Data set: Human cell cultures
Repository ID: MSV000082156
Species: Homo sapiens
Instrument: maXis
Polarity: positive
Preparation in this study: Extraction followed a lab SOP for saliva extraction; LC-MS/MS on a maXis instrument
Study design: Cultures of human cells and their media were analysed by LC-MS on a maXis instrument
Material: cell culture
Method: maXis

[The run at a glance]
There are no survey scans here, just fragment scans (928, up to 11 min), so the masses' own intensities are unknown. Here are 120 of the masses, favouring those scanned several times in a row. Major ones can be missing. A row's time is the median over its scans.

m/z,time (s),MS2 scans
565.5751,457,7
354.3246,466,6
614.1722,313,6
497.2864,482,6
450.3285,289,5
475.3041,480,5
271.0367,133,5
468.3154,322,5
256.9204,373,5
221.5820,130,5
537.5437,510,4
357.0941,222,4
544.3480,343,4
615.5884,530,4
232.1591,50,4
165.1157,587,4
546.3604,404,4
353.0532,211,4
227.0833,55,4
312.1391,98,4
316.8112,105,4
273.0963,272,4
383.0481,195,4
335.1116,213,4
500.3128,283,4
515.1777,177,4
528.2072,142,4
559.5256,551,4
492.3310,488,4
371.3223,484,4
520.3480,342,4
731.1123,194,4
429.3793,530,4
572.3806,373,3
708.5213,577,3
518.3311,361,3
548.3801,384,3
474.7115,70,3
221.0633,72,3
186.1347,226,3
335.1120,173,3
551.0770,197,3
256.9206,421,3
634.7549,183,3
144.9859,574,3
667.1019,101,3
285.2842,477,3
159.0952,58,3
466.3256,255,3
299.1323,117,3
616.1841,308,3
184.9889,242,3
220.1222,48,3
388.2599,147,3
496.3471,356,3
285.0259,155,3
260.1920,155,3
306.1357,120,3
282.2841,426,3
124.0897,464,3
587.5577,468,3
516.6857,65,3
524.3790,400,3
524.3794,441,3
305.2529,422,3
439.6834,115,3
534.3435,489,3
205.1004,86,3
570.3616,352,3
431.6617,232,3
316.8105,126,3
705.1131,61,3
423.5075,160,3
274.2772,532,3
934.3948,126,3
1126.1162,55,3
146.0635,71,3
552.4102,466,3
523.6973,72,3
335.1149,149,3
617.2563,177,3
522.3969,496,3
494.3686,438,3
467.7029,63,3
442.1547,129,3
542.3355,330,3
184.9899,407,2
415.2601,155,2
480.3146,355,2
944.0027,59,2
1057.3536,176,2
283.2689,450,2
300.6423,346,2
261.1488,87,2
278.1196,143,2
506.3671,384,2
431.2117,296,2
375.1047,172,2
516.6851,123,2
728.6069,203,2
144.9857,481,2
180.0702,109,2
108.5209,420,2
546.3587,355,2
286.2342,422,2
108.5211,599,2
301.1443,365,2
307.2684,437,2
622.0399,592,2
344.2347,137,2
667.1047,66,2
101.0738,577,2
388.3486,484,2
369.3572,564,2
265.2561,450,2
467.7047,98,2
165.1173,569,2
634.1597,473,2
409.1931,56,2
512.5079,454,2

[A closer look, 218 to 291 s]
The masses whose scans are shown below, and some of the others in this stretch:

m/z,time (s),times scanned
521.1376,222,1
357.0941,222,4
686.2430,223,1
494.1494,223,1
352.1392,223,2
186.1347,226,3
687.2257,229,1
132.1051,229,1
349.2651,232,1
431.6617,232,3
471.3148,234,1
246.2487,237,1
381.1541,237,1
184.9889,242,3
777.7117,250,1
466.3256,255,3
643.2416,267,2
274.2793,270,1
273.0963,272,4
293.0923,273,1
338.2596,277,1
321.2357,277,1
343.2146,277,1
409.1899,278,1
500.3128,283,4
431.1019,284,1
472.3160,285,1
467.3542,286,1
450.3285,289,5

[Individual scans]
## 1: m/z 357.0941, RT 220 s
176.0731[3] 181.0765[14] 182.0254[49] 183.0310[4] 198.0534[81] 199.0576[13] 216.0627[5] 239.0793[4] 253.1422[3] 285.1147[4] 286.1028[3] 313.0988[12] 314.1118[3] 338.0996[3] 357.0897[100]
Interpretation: C16H18N2NaO4S+; most likely C16H18N2O4S as [M+Na]+. No structure assigned. Confidence 0.73.
Assigned peaks:
- 198.0534 C10H9NNaO2+
- 216.0627 C10H11NNaO3+
- 239.0793 C12H12N2NaO2+
- 313.0988 C15H18N2NaO2S+
- 357.0897 C16H18N2NaO4S+ precursor
Chance of each structure for C16H18N2O4S [M+Na]+:
- Penicillin G, CC1(C)SC2C(NC(=O)Cc3ccccc3)C(=O)N2C1C(=O)O: 0.24
- Cc1ccc(C(=O)NC2C(=O)N3C2SC(C)(C)C3C(=O)O)cc1: 0.10
- none of these: 0.66

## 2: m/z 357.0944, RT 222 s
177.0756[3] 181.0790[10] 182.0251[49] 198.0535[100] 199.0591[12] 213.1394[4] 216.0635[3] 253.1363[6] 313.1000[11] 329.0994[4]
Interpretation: Likely Penicillin G, CC1(C)SC2C(NC(=O)Cc3ccccc3)C(=O)N2C1C(=O)O or a close isomer (C16H18N2O4S, [M+Na]+). Confidence 0.87. Likely class: Peptidomimetics.
Assigned peaks:
- 198.0535 C10H9NNaO2+
- 253.1363 C16H17N2O+
- 313.1000 C15H18N2NaO2S+

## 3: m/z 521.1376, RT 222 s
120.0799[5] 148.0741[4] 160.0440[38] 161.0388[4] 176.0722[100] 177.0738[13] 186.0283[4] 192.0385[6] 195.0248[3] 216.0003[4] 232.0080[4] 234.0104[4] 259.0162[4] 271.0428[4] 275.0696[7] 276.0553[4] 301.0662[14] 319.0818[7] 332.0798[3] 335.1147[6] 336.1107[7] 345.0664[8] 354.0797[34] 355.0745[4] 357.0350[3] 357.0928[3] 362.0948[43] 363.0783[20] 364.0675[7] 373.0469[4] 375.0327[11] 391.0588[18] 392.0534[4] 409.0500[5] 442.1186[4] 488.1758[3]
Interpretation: Ranked ion formulas (unconfirmed): C22H25N4O9S+, score 0.10. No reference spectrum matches.

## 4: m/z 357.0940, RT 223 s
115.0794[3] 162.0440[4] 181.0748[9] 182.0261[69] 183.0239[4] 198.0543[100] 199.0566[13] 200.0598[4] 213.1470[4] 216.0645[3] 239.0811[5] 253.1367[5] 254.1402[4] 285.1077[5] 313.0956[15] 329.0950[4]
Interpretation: C16H18N2NaO4S+; most likely C16H18N2O4S as [M+Na]+. No structure assigned. Confidence 0.73.
Assigned peaks:
- 253.1367 C16H17N2O+
- 329.0950 C15H18N2NaO3S+
Chance of each structure for C16H18N2O4S [M+Na]+:
- Penicillin G, CC1(C)SC2C(NC(=O)Cc3ccccc3)C(=O)N2C1C(=O)O: 0.24
- Cc1ccc(C(=O)NC2C(=O)N3C2SC(C)(C)C3C(=O)O)cc1: 0.10
- none of these: 0.66

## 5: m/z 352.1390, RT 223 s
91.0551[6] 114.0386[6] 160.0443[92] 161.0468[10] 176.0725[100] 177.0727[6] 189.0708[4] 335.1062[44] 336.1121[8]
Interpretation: Appears at about the same time as scan 2, and the two masses fit one molecule, C16H18N2O4S, as [M+Na]+ there and [M+NH4]+ here. Likely Penicillin G, CC1(C)SC2C(NC(=O)Cc3ccccc3)C(=O)N2C1C(=O)O or a close isomer (C16H18N2O4S, [M+NH4]+). Confidence 0.84. Likely class: Peptidomimetics.
Assigned peaks:
- 91.0551 C7H7+
- 114.0386 C5H8NS+
- 160.0443 C6H10NO2S+
- 176.0725 C10H10NO2+
- 335.1062 C16H19N2O4S+

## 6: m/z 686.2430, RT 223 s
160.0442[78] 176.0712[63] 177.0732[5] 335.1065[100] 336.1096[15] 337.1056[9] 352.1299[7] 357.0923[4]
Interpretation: [2M+NH4]+ of C16H18N2O4S; a weak lead is Penicillin G, CC1(C)SC2C(NC(=O)Cc3ccccc3)C(=O)N2C1C(=O)O or something close to it. Another ion of the same compound would help confirm this. Confidence 0.53.
Assigned peaks:
- 160.0442 C6H10NO2S+
- 176.0712 C10H10NO2+

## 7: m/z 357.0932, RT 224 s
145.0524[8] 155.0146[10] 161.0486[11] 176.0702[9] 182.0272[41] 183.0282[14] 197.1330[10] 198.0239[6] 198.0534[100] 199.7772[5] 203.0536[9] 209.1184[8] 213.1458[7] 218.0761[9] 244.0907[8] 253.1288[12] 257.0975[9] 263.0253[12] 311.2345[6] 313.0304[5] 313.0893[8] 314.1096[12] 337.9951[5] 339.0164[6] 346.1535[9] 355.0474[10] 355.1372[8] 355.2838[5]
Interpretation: Ion formula probably C16H18N2NaO4S+. This scan alone may not settle the call. Confidence 0.77.
Assigned peaks:
- 198.0239 C8H8NO3S+
- 198.0534 C10H9NNaO2+
- 203.0536 C12H11OS+
- 209.1184 C12H17O3+
Chance of each structure for C16H18N2O4S [M+Na]+:
- Penicillin G, CC1(C)SC2C(NC(=O)Cc3ccccc3)C(=O)N2C1C(=O)O: 0.18
- Cc1ccc(C(=O)NC2C(=O)N3C2SC(C)(C)C3C(=O)O)cc1: 0.07
- none of these: 0.75

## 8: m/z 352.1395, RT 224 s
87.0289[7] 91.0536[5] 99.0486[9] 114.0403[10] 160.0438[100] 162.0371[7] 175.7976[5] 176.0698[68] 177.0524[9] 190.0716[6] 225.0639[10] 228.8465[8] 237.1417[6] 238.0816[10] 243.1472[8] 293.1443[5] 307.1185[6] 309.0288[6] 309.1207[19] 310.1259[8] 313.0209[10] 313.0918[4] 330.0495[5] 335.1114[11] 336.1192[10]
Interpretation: Comes out with scan 2, and together they fit one molecule, C16H18N2O4S, as [M+Na]+ there and [M+NH4]+ here. From this scan alone: Losses from the precursor: NH3 to 335.1114. Formula: undetermined. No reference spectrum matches.

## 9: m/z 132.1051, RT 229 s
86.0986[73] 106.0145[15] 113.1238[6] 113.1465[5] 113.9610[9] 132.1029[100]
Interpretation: Losses from the precursor: CH2O2 to 86.0986. Low-mass fragments fit 86.0986 C5H12N+. Formula: undetermined. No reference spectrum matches.

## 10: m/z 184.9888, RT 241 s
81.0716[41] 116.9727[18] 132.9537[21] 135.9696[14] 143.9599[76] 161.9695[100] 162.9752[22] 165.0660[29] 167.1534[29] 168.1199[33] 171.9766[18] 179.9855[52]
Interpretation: Reads as inorganic or metal-containing ion. This scan alone may not settle the call. Confidence 0.75.

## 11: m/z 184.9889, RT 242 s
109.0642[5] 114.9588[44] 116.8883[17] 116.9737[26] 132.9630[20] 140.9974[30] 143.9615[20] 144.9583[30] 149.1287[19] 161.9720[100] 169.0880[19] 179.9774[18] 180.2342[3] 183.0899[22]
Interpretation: Reads as inorganic or metal-containing ion. This scan alone may not settle the call. Confidence 0.76.

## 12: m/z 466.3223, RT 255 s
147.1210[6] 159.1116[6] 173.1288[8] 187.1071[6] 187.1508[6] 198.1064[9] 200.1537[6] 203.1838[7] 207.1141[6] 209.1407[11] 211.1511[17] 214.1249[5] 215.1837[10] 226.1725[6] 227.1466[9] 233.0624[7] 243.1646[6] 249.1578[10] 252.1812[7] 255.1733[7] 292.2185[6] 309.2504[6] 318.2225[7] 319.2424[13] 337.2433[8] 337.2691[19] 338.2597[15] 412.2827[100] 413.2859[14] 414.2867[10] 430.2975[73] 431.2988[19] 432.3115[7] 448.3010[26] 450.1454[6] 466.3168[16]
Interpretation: Ion formula probably C26H44NO6+. Confidence 0.89. Likely class: Steroids and steroid derivatives.
Assigned peaks:
- 187.1508 C14H19+
- 209.1407 C9H21O5+
- 211.1511 C16H19+
- 214.1249 C14H16NO+
- 227.1466 C16H19O+
- 252.1812 C11H26NO5+
- 255.1733 C18H23O+
- 318.2225 C23H28N+
- 319.2424 C24H31+
- 430.2975 C26H40NO4+
- 466.3168 C26H44NO6+ precursor
Chance of each structure for C26H43NO6 [M+H]+:
- glycohyocholic acid, CC(CCC(=O)NCC(=O)O)C1CCC2C3C(O)C(O)C4CC(O)CCC4(C)C3CCC12C: 0.04
- CC(CCC(=O)NCC(=O)O)C1CCC2C3(O)CCC4CC(O)CCC4(C)C3CC(O)C12C: 0.03
- CC(CCC(=O)NCC(=O)O)C1CCC2C3CC(O)C4C(O)CCCC4(C)C3CC(O)C12C: 0.03
- none of these: 0.90

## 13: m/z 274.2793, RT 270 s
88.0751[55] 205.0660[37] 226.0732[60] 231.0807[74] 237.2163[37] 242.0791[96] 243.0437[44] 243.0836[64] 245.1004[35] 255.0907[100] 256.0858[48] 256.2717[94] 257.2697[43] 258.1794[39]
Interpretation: Ion formula probably C16H36NO2+. This scan alone may not settle the call.

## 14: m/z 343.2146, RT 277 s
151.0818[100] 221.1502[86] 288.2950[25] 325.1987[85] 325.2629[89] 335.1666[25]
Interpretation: Composition C16H32NaO6+; not identified further. Another ion of the same compound would help confirm this.

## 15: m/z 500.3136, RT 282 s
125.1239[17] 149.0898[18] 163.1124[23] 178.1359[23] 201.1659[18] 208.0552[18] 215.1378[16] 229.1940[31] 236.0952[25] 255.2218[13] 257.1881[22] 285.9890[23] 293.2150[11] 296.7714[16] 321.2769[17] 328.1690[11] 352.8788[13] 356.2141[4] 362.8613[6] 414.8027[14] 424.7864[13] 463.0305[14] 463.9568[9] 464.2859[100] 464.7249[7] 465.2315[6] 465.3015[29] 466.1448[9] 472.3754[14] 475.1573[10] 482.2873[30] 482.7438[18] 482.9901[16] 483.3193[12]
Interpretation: Ion formula probably C26H46NO6S+. This scan alone may not settle the call.

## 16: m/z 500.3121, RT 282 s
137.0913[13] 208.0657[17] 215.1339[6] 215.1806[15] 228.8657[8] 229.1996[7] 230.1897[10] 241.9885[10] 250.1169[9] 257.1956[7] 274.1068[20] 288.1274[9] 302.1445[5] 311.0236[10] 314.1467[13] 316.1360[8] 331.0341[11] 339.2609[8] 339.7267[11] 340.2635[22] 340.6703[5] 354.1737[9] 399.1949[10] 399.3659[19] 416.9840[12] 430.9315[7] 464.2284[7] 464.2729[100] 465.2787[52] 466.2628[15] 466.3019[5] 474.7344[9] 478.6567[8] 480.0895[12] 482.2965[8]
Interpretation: Ion formula probably C26H46NO6S+. This scan alone may not settle the call. Much of the strong signal is not assigned to this ion.

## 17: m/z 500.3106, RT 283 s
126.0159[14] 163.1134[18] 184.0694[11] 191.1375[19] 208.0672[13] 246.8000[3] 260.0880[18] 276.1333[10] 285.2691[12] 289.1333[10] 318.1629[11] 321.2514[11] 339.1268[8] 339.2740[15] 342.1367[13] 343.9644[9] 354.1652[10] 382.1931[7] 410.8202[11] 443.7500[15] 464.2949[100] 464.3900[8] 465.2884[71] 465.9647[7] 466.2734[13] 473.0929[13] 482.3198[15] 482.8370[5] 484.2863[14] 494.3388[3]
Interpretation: Ion formula probably C26H46NO6S+. This scan alone may not settle the call.

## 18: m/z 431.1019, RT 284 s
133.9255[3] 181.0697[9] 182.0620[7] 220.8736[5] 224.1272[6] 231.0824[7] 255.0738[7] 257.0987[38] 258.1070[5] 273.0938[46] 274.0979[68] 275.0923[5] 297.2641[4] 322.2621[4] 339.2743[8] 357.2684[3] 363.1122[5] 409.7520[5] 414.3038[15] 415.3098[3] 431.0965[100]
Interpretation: Tentatively O=C1C=CC(=C(c2ccc(O)cc2)c2ccccc2S(=O)(=O)Oc2ccccc2)C=C1 (C25H18O5S, [M+H]+). This scan alone may not settle the call. Confidence 0.56.
Chance of each structure for C25H18O5S [M+H]+:
- O=C1C=CC(=C(c2ccc(O)cc2)c2ccccc2S(=O)(=O)Oc2ccccc2)C=C1: 0.56
- none of these: 0.44

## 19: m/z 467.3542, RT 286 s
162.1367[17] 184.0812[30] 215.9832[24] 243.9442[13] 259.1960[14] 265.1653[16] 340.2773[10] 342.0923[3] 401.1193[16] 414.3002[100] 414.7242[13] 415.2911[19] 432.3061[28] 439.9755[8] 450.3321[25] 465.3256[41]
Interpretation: Composition C26H47N2O5+; not identified further. Another ion of the same compound would help confirm this. Much of the strong signal is not assigned to this ion.

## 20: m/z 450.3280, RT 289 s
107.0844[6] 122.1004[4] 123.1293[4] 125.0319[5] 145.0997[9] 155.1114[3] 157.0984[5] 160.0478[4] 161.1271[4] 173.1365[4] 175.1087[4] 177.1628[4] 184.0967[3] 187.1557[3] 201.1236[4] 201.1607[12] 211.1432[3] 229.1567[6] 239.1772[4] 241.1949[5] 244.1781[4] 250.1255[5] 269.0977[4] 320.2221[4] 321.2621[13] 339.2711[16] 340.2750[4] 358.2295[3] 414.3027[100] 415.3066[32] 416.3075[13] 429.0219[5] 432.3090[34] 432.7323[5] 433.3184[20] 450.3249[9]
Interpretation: [M+H]+ of C26H43NO5: Glycoursodeoxycholic acid, CC(CCC(=O)NCC(=O)O)C1CCC2C3C(O)CC4CC(O)CCC4(C)C3CCC12C, or an isomer much like it. Confidence 0.94. Likely class: Steroids and steroid derivatives.
Assigned peaks:
- 107.0844 C8H11+
- 177.1628 C13H21+
- 241.1949 C18H25+
- 339.2711 C24H35O+
- 414.3027 C26H40NO3+
- 432.3090 C26H42NO4+
- 450.3249 C26H44NO5+ precursor

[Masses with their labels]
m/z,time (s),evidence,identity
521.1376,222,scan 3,unknown
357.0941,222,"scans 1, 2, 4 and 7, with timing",probably [M+Na]+ of the molecule that gives 352.1392 (likely Penicillin G or an isomer)
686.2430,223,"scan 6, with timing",probably [2M+NH4]+ of the molecule that gives 352.1392 (likely Penicillin G or an isomer)
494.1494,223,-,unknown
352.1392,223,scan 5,"likely Penicillin G or an isomer, C16H18N2O4S [M+NH4]+"
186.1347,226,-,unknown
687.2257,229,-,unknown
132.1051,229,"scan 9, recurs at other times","unknown (perhaps background, or a peak's tail)"
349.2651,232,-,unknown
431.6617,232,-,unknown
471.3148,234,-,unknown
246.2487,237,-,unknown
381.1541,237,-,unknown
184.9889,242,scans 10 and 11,probably an inorganic or metal-containing ion
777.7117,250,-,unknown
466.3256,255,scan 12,tentatively C26H44NO6+
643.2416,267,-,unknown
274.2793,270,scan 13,tentatively C16H36NO2+
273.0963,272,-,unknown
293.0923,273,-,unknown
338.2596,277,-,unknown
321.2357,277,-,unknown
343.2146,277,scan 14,probably C16H32NaO6+
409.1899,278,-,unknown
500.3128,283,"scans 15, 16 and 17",tentatively C26H46NO6S+
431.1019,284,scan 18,"tentatively O=C1C=CC(=C(c2ccc(O)cc2)c2ccccc2S(=O)(=O)Oc2ccccc2)C=C1, C25H18O5S [M+H]+, usually a lab contaminant"
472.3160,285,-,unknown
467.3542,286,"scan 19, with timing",probably [M+NH4]+ of the molecule that gives 450.3285 (Glycoursodeoxycholic acid or an isomer)
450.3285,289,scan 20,"Glycoursodeoxycholic acid or an isomer, C26H43NO5 [M+H]+"

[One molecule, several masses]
- At 223 s, 3 masses probably come from one molecule, likely Penicillin G or an isomer (C16H18N2O4S): 352.1392 [M+NH4]+, 357.0941 [M+Na]+ and 686.2430 [2M+NH4]+.
- At 289 s, 2 masses probably come from one molecule, Glycoursodeoxycholic acid or an isomer (C26H43NO5): 450.3285 [M+H]+ and 467.3542 [M+NH4]+.